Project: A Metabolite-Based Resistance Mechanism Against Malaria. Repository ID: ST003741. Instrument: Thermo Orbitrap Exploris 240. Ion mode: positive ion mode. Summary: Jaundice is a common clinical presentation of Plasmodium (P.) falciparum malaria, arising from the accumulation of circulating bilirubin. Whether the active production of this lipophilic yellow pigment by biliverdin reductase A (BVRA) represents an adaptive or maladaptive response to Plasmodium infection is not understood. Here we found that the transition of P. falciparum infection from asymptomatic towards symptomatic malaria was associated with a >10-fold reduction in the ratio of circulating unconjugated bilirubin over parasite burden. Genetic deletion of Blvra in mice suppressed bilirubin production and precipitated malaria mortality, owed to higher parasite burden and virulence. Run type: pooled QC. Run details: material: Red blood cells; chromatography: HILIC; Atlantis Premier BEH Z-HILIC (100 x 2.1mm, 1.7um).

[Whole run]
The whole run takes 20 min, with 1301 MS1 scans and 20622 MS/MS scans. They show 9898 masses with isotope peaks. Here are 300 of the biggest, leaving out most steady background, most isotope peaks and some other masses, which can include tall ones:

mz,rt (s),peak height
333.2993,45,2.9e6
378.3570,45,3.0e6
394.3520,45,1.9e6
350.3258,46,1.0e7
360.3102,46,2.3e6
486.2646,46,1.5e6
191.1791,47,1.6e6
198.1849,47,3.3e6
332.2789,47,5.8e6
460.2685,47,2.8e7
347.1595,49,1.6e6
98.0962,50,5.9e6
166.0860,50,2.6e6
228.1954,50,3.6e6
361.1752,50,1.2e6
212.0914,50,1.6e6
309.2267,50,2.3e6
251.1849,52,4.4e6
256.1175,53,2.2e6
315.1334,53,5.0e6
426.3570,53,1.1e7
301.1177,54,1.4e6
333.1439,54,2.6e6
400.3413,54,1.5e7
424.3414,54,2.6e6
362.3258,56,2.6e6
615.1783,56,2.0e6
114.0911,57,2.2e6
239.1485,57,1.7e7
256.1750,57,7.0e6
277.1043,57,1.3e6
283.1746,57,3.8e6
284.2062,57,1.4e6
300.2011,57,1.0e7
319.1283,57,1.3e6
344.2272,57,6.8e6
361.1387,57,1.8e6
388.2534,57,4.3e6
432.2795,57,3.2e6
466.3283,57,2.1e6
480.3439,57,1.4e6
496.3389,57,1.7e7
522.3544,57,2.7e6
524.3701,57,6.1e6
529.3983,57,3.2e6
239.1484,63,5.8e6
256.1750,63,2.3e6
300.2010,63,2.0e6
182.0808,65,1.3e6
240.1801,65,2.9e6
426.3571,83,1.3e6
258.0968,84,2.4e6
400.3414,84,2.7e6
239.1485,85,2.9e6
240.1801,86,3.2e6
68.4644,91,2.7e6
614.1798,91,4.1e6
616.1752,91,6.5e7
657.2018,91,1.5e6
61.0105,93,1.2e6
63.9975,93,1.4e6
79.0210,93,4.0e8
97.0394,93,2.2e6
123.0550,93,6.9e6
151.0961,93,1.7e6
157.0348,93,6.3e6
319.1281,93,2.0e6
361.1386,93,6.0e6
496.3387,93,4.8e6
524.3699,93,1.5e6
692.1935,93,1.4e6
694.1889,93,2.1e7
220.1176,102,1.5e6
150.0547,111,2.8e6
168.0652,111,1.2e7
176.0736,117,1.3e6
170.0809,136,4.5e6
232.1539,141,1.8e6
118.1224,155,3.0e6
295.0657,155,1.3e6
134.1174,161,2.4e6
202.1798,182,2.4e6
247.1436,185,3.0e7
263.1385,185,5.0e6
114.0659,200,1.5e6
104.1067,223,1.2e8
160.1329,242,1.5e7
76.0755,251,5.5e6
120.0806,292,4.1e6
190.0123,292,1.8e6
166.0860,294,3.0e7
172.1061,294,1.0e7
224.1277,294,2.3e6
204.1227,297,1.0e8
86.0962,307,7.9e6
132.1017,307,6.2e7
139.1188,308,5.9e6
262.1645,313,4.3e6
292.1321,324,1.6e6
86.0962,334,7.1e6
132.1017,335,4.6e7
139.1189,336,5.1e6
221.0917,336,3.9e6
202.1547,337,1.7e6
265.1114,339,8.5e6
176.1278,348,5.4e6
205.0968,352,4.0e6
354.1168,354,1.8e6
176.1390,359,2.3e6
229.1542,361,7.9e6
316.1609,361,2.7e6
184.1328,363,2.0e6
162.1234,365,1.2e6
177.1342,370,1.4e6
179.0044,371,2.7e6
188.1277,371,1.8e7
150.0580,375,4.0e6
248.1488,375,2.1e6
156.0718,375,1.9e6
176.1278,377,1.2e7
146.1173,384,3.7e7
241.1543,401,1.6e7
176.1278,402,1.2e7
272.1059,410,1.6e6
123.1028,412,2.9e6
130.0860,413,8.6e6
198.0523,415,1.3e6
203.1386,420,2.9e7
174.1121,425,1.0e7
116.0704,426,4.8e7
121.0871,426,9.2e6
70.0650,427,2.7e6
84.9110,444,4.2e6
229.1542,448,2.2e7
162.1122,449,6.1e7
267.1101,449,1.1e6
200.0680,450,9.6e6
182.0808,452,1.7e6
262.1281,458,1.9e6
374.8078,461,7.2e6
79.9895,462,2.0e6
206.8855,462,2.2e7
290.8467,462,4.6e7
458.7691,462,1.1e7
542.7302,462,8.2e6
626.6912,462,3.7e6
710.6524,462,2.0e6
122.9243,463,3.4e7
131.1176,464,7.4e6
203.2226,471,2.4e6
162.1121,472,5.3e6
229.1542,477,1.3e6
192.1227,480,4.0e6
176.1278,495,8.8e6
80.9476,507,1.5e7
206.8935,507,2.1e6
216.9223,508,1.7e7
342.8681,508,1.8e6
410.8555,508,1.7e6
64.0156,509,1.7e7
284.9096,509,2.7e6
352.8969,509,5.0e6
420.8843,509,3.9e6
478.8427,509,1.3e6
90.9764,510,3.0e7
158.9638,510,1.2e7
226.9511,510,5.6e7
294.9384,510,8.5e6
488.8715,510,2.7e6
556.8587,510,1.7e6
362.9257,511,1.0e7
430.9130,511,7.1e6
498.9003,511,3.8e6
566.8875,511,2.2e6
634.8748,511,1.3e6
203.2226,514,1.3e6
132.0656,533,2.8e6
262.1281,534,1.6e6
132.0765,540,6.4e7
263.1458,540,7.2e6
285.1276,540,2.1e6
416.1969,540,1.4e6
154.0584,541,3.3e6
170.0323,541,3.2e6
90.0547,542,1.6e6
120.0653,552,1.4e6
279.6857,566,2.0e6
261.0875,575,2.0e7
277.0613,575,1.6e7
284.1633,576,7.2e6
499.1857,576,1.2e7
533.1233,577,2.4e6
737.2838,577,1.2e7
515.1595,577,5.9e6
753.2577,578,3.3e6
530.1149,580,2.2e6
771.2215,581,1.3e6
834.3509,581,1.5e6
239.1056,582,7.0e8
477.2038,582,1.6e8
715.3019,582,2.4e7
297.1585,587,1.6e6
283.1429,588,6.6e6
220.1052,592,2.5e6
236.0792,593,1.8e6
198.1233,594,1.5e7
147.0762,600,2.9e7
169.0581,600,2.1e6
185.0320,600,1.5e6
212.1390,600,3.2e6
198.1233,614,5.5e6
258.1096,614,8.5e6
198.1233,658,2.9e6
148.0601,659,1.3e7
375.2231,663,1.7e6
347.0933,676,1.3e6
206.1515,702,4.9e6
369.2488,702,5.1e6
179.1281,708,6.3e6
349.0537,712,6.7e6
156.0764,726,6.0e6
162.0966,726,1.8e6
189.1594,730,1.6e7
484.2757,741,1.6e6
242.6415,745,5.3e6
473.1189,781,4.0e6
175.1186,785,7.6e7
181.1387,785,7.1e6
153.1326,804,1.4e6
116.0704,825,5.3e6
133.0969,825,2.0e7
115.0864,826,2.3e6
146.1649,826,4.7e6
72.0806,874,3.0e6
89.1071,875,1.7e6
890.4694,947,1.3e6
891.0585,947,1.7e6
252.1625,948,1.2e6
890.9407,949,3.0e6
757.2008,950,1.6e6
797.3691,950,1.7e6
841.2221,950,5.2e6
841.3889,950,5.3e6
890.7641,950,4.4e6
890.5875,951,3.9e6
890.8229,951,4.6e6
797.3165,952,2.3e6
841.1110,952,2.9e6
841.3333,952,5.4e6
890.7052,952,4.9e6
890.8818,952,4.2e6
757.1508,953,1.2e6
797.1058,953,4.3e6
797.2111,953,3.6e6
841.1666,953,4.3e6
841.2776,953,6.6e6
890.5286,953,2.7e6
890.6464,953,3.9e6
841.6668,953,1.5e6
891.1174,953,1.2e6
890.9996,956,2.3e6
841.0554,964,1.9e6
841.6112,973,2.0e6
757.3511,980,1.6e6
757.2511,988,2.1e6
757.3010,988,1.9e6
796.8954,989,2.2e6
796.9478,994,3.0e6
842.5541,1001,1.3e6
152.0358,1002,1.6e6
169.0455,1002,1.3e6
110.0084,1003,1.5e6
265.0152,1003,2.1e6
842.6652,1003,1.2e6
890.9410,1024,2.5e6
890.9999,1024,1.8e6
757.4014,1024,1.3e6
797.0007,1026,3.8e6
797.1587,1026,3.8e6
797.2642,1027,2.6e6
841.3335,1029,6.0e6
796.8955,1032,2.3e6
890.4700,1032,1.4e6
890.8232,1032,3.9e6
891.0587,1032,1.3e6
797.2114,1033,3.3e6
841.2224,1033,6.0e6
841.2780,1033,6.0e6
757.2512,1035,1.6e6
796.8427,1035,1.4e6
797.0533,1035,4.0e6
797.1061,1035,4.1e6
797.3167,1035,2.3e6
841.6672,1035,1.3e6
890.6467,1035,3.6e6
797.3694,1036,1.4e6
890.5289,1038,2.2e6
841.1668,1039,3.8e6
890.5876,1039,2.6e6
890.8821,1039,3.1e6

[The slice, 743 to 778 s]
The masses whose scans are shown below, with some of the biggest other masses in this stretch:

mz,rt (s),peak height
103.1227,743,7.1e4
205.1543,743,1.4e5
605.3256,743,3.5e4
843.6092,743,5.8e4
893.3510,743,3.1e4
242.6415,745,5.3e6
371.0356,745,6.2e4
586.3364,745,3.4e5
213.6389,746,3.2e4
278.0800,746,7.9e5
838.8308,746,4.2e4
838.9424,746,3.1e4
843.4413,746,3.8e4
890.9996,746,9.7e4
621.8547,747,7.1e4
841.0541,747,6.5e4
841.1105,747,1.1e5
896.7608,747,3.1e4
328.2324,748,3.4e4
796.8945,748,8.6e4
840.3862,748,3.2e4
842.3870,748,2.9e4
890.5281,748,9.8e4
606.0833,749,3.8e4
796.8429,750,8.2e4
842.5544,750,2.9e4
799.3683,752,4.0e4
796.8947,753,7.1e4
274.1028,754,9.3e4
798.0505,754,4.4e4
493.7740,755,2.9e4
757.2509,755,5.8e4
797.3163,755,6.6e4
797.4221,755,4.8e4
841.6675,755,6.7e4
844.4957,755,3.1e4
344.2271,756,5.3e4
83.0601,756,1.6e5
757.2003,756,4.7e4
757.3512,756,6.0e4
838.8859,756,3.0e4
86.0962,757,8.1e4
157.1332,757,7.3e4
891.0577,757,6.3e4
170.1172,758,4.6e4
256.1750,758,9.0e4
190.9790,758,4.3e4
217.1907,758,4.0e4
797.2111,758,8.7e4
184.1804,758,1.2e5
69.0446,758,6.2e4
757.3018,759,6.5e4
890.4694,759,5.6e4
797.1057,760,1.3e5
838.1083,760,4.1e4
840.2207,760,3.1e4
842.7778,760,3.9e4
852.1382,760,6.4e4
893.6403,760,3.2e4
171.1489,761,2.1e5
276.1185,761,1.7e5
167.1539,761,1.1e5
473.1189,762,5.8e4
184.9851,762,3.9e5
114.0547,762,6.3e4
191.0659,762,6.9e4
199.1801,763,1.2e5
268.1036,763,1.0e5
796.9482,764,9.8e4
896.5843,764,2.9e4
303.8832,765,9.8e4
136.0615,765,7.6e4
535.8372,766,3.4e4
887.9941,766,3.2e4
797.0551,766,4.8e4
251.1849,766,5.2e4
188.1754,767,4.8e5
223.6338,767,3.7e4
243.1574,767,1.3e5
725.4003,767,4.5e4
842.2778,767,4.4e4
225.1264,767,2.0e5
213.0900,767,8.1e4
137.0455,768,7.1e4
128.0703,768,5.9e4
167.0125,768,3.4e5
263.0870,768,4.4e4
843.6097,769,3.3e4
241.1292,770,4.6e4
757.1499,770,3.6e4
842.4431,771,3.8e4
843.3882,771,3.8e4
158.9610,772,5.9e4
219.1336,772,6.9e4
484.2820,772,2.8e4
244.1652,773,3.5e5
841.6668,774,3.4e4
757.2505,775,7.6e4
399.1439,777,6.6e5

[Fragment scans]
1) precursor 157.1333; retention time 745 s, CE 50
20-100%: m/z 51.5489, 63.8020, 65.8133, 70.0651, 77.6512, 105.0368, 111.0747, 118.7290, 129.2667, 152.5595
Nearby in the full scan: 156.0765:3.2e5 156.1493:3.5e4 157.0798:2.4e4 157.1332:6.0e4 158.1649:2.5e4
Ion formula probably C8H17N2O+. Much of the strong signal is not assigned to this ion.

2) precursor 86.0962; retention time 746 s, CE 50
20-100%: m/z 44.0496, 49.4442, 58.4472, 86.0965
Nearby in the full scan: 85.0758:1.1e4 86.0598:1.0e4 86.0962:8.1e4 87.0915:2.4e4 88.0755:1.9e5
Ion formula C5H12N+; adduct and structure open. This scan alone may not settle the call.

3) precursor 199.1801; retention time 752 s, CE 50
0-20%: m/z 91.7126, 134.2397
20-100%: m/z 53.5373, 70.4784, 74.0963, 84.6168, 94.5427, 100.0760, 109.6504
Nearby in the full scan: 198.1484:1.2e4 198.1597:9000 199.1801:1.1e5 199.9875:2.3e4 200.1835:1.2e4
Ion C11H23N2O+, likely [M+H]+ of C11H22N2O; structure open. Much of the strong signal is not assigned to this ion.

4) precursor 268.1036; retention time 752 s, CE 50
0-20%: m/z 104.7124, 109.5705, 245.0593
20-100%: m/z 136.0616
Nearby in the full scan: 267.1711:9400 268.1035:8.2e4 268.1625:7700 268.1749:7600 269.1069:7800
Ion formula C10H14N5O4+; adduct and structure open. This scan alone may not settle the call.
Structure candidates for C10H13N5O4 [M+H]+, most likely first: 0.14 2-(hydroxymethyl)-5-(2-imino-1H-purin-9-yl)oxolane-3,4-diol, N=c1nc2c(c[nH]1)ncn2C1OC(CO)C(O)C1O; 0.04 Adenosine, Nc1ncnc2c1ncn2C1OC(CO)C(O)C1O; 0.04 2-(6-aminopurin-9-yl)oxane-3,4,5-triol, Nc1ncnc2c1ncn2C1OCC(O)C(O)C1O; 0.78 not listed
Peak formulas, by exact mass: 136.0616 C5H6N5+

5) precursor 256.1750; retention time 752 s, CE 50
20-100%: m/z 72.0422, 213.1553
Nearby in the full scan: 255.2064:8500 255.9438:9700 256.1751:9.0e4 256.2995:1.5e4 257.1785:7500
Ion formula C10H26NO6+; adduct and structure open. This ion alone may not settle the call.

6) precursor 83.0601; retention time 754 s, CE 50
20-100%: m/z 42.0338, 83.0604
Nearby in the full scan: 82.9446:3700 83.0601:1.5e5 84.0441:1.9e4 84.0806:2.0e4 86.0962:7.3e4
Ion formula C4H7N2+; adduct and structure open. This scan alone may not settle the call.
Peak formulas, by exact mass: 42.0338 C2H4N+ (C2H3N lost); 83.0604 C4H7N2+ precursor

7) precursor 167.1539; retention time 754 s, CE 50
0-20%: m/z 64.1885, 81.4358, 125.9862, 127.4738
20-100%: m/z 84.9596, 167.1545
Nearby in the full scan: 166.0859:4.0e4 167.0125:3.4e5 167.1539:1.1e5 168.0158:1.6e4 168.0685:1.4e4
Likely inorganic or metal-containing ion. This scan alone may not settle the call. The spectrum may be mixed.

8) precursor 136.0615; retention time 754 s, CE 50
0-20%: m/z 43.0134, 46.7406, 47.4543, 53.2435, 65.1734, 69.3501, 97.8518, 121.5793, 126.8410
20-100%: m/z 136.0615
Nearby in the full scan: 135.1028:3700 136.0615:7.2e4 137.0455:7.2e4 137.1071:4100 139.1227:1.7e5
Ion formula probably C5H6N5+. This scan alone may not settle the call.

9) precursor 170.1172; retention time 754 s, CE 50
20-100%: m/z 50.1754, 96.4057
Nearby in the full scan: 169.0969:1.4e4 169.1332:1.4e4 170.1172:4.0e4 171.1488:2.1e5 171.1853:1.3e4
Ion formula C9H16NO2+; adduct and structure open. This scan alone may not settle the call. Much of the strong signal is not assigned to this ion.

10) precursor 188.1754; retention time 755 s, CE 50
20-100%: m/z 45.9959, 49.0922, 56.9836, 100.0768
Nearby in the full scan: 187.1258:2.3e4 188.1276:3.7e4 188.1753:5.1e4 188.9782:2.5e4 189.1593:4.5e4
Ion formula probably C9H22N3O+. Much of the strong signal is not assigned to this ion. The spectrum may be mixed.

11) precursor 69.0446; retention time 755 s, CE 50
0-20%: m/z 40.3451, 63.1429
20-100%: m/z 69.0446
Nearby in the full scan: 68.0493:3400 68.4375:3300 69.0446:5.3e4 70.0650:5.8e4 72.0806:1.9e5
Ion formula C3H5N2+; adduct and structure open. Possibly formed in the source.

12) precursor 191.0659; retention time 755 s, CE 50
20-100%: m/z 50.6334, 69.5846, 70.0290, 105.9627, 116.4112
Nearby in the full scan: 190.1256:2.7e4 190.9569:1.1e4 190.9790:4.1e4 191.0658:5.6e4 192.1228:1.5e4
Ion formula probably C6H11N2O5+. Much of the strong signal is not assigned to this ion.

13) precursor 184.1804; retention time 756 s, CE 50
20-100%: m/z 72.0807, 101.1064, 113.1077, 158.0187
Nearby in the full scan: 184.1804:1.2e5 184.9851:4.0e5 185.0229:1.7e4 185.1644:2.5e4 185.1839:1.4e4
Ion C10H22N3+, likely [M+H]+ of C10H21N3; structure open.
Peak formulas, by exact mass: 72.0807 C4H10N+; 101.1064 C5H13N2+ (C5H9N lost); 113.1077 C6H13N2+ (C4H9N lost)

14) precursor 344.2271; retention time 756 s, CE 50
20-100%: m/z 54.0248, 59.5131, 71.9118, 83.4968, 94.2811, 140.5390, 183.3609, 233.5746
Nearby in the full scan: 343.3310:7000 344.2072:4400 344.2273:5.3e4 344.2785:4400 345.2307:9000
Ion formula probably C14H34NO8+. This scan alone may not settle the call. Much of the strong signal is not assigned to this ion.

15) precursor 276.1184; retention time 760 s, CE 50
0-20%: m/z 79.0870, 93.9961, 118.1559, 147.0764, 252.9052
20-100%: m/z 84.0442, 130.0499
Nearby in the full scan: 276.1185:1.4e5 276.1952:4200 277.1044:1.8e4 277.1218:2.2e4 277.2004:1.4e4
Ion formula C10H18N3O6+; adduct and structure open.
Peak formulas, by exact mass: 84.0442 C4H6NO+; 130.0499 C5H8NO3+; 147.0764 C5H11N2O3+

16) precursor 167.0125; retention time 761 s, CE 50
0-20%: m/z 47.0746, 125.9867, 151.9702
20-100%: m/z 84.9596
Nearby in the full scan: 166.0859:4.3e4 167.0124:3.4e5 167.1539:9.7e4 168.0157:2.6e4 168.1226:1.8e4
Likely inorganic or metal-containing ion.

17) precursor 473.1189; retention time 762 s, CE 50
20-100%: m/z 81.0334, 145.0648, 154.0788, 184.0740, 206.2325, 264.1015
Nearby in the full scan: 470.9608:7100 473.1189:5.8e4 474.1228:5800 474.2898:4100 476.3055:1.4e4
Ion C14H27N4O10P2+, likely [M+H]+ of C14H26N4O10P2; structure open. This scan alone may not settle the call.
Structure candidates for C14H26N4O10P2 [M+H]+, most likely first: 0.25 C[N+](C)(C)CCOP(=O)(O)OP(=O)([O-])OCC1OC(n2ccc(N)nc2=O)CC1O; 0.75 not listed
Peak formulas, by exact mass: 81.0334 C5H5O+

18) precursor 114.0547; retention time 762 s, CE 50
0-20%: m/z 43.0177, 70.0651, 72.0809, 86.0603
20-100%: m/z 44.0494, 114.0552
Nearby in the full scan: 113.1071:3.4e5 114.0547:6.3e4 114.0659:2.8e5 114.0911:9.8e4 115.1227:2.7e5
Ion formula C5H8NO2+; adduct and structure open. The spectrum may be mixed.
Structure candidates, most likely first: 0.27 N-acetylalanine, CC(=O)NC(C)C(=O)O as [M+H-H2O]+; 0.04 1-methylpyrrole-2,4-diol, Cn1cc(O)cc1O as [M+H]+; 0.69 not listed
Peak formulas, by exact mass: 43.0177 C2H3O+ (C3H5NO lost); 44.0494 C2H6N+ (C3H2O2 lost); 70.0651 C4H8N+ (CO2 lost); 86.0603 C4H8NO+ (CO lost); 114.0552 C5H8NO2+ precursor

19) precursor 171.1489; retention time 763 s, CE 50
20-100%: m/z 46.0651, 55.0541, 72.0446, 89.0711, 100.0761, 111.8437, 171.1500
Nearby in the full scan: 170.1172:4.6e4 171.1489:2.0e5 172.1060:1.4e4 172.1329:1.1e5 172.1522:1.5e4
[M+H]+ of C9H18N2O, probably 3-Cyclohexyl-1,1-dimethylurea, CN(C)C(=O)NC1CCCCC1.
Structure candidates for C9H18N2O [M+H]+, most likely first: 0.90 3-Cyclohexyl-1,1-dimethylurea, CN(C)C(=O)NC1CCCCC1; 0.10 not listed
Peak formulas, by exact mass: 46.0651 C2H8N+; 55.0541 C4H7+; 72.0446 C3H6NO+ (C6H13N lost); 89.0711 C3H9N2O+ (C6H10 lost); 100.0761 C5H10NO+ (C4H9N lost); 171.1500 C9H19N2O+ precursor

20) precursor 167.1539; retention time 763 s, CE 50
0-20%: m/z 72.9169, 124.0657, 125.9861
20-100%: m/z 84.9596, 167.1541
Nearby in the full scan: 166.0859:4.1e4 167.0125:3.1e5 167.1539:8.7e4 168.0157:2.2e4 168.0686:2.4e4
Ion formula probably C10H19N2+. Much of the strong signal is not assigned to this ion. The spectrum may be mixed.

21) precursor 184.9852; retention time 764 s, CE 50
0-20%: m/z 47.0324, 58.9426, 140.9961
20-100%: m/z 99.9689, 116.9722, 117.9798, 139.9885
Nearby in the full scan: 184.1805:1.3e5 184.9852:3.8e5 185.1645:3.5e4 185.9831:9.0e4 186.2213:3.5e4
Likely inorganic or metal-containing ion.

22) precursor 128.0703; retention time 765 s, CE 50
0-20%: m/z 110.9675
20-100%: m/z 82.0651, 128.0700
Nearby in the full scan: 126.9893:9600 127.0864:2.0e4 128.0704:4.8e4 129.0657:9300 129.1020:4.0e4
Ion formula C6H10NO2+; adduct and structure open. This scan alone may not settle the call.
Structure candidates for C6H9NO2 [M+H]+, most likely first: 0.07 2,3,4,5-tetrahydropyridine-2-carboxylic acid, O=C(O)C1CCCC=N1; 0.03 4-Methylene-proline, C=C1CNC(C(=O)O)C1; 0.90 not listed
Peak formulas, by exact mass: 82.0651 C5H8N+ (CH2O2 lost); 128.0700 C6H10NO2+ precursor

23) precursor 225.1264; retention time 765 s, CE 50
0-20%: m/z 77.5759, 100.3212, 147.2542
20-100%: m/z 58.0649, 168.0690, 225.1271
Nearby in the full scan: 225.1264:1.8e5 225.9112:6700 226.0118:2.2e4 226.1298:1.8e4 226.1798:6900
Ion formula C8H21N2O3S+; adduct and structure open.
Peak formulas, by exact mass: 58.0649 C3H8N+; 168.0690 C5H14NO3S+ (C3H7N lost); 225.1271 C8H21N2O3S+ precursor

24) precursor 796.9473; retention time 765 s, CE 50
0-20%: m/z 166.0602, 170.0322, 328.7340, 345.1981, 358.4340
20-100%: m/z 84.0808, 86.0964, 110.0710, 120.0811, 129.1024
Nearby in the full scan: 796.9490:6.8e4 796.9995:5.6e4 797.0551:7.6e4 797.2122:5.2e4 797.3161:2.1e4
Fragments with one fitting formula: 129.1024 C6H13N2O+, 110.0710 C5H8N3+, 86.0964 C5H12N+, 84.0808 C5H10N+. The spectrum may be mixed.

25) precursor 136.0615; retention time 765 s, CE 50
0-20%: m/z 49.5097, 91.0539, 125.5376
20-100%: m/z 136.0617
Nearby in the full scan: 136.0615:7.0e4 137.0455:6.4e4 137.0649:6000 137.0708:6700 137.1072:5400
Ion formula C5H6N5+; adduct and structure open. This scan alone may not settle the call.

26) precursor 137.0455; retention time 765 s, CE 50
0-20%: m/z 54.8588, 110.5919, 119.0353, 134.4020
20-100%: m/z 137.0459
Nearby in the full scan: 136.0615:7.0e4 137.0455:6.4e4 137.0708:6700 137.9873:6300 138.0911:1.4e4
Ion formula C5H5N4O+; adduct and structure open. This scan alone may not settle the call.

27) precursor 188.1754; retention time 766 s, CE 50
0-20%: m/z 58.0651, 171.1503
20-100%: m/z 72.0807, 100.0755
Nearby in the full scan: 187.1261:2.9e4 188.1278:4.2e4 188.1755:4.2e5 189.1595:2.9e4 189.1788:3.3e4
Ion C9H22N3O+, likely [M+H]+ of C9H21N3O; structure open.
Peak formulas, by exact mass: 58.0651 C3H8N+; 72.0807 C4H10N+; 100.0755 C5H10NO+ (C4H12N2 lost)

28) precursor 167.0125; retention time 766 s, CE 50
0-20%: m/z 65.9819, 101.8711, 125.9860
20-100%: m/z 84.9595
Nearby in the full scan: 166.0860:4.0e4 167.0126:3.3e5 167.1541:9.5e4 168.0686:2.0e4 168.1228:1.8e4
Likely inorganic or metal-containing ion.

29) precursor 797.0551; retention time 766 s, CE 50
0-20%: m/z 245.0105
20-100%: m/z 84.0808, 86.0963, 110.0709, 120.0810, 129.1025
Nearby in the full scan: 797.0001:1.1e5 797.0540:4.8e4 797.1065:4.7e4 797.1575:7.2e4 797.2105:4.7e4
Fragments with one fitting formula: 129.1025 C6H13N2O+, 120.0810 C8H10N+, 110.0709 C5H8N3+, 86.0963 C5H12N+, 84.0808 C5H10N+. The spectrum may be mixed.

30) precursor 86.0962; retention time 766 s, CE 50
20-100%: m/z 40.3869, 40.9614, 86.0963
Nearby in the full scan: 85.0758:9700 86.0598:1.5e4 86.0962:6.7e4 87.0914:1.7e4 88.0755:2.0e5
Ion formula probably C5H12N+. This scan alone may not settle the call.

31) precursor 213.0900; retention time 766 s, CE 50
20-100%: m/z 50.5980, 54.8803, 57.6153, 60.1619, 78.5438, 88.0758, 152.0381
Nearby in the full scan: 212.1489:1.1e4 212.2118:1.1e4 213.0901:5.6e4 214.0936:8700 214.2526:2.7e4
Ion formula probably C6H17N2O4S+. Much of the strong signal is not assigned to this ion.

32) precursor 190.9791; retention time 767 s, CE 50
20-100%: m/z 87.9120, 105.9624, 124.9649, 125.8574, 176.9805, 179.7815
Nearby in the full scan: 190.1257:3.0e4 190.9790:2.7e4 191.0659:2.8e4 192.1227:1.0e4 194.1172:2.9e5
Likely inorganic or metal-containing ion. The spectrum may be mixed.

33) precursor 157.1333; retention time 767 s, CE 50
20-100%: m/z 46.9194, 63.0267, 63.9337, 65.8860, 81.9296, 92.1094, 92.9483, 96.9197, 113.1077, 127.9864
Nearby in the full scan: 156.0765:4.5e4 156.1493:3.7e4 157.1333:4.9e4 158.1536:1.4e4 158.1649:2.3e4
Ion formula C8H17N2O+; adduct and structure open. This scan alone may not settle the call. Much of the strong signal is not assigned to this ion.

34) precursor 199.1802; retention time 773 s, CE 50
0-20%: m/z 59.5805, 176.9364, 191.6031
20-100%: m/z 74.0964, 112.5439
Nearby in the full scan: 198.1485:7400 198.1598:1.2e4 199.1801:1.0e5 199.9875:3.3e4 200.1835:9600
Ion C11H23N2O+, likely [M+H]+ of C11H22N2O; structure open. This scan alone may not settle the call.
Structure candidates for C11H22N2O [M+H]+, most likely first: 0.18 3-cyclohexyl-1,1-diethylurea, CCN(CC)C(=O)NC1CCCCC1; 0.82 not listed
Peak formulas, by exact mass: 74.0964 C4H12N+

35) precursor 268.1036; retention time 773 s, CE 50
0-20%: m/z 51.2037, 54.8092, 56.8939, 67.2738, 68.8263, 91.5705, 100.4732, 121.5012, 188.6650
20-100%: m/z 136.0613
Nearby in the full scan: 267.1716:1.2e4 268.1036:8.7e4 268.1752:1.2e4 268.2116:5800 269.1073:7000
Ion formula C10H14N5O4+; adduct and structure open. This scan alone may not settle the call. Much of the strong signal is not assigned to this ion.

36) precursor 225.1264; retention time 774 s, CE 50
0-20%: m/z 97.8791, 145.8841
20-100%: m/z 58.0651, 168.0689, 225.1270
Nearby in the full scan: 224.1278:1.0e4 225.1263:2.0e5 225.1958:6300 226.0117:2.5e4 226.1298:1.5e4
Ion C8H21N2O3S+, likely [M+H]+ of C8H20N2O3S; structure open.
Peak formulas, by exact mass: 58.0651 C3H8N+; 168.0689 C5H14NO3S+ (C3H7N lost); 225.1270 C8H21N2O3S+ precursor

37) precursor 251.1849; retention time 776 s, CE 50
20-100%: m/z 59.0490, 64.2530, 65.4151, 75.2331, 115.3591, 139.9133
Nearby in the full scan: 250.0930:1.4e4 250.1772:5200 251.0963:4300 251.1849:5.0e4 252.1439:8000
Ion formula probably C12H27O5+. This scan alone may not settle the call. Much of the strong signal is not assigned to this ion.

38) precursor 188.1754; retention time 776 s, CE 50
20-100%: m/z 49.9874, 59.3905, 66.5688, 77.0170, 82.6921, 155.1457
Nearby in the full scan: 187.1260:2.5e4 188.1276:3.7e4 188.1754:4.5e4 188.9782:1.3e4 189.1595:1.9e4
Ion formula C9H22N3O+; adduct and structure open. This scan alone may not settle the call. Much of the strong signal is not assigned to this ion. The spectrum may be mixed.

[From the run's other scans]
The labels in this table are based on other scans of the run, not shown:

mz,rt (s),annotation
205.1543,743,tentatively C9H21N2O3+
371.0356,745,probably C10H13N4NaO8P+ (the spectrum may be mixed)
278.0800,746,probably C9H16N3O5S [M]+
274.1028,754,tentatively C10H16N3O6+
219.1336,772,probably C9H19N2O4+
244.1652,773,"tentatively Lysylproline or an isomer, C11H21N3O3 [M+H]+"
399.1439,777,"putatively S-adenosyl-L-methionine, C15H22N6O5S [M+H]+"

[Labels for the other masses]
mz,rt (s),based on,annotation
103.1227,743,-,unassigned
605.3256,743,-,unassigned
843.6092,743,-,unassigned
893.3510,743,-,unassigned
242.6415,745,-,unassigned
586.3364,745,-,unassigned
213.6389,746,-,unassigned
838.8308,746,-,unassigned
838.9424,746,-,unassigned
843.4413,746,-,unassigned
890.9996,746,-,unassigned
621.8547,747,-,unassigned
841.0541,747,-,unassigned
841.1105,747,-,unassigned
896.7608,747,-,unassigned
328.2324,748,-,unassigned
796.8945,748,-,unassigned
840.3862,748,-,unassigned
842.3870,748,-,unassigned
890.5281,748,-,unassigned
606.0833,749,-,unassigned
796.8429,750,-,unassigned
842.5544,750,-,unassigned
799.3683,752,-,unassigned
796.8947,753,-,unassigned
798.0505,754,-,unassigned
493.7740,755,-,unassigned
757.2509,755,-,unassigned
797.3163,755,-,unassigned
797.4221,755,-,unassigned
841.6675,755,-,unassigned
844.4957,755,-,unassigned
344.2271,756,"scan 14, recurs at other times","tentatively C14H34NO8+ (the spectrum may be mixed) (perhaps background, or a peak's tail)"
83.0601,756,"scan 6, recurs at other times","probably C4H7N2+ (perhaps background, or a peak's tail)"
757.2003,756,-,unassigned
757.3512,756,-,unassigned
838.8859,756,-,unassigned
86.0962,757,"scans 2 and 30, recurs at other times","probably C5H12N+ (perhaps background, or a peak's tail)"
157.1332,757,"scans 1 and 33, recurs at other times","tentatively C8H17N2O+ (the spectrum may be mixed) (perhaps background, or a peak's tail)"
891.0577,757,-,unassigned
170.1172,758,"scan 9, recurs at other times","probably C9H16NO2+ (the spectrum may be mixed) (perhaps background, or a peak's tail)"
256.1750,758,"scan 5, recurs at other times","probably C10H26NO6+ (perhaps background, or a peak's tail)"
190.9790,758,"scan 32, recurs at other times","probably an inorganic or metal-containing ion (perhaps background, or a peak's tail)"
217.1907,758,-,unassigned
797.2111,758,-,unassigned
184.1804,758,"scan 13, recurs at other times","probably C10H21N3 [M+H]+ (perhaps background, or a peak's tail)"
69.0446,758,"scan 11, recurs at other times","probably C3H5N2+ (perhaps background, or a peak's tail)"
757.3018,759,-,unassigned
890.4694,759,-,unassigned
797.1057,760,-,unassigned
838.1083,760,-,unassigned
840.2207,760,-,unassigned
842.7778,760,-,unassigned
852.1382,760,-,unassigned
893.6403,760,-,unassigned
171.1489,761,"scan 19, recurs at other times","likely 3-Cyclohexyl-1,1-dimethylurea, C9H18N2O [M+H]+ (perhaps background, or a peak's tail)"
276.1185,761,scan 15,C10H18N3O6+
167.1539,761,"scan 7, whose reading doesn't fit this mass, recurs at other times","unassigned (perhaps background, or a peak's tail)"
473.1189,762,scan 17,probably C14H26N4O10P2 [M+H]+
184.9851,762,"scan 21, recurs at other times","probably an inorganic or metal-containing ion (perhaps background, or a peak's tail)"
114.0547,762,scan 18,C5H8NO2+ (the spectrum may be mixed)
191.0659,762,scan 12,tentatively C6H11N2O5+ (the spectrum may be mixed)
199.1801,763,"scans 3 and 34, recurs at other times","probably C11H22N2O [M+H]+ (the spectrum may be mixed) (perhaps background, or a peak's tail)"
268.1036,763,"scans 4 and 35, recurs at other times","probably C10H14N5O4+ (perhaps background, or a peak's tail)"
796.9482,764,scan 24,unassigned
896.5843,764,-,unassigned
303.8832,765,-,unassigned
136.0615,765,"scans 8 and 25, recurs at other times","tentatively C5H6N5+ (perhaps background, or a peak's tail)"
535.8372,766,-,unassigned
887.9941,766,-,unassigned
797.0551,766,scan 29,unassigned
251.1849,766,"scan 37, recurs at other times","tentatively C12H27O5+ (the spectrum may be mixed) (perhaps background, or a peak's tail)"
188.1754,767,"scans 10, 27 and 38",probably C9H21N3O [M+H]+
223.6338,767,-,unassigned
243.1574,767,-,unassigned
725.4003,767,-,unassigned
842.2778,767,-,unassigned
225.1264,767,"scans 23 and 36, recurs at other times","probably C8H20N2O3S [M+H]+ (perhaps background, or a peak's tail)"
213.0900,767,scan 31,tentatively C6H17N2O4S+ (the spectrum may be mixed)
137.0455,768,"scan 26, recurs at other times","probably C5H5N4O+ (perhaps background, or a peak's tail)"
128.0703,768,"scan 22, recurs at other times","probably C6H10NO2+ (perhaps background, or a peak's tail)"
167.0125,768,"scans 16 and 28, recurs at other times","probably an inorganic or metal-containing ion (perhaps background, or a peak's tail)"
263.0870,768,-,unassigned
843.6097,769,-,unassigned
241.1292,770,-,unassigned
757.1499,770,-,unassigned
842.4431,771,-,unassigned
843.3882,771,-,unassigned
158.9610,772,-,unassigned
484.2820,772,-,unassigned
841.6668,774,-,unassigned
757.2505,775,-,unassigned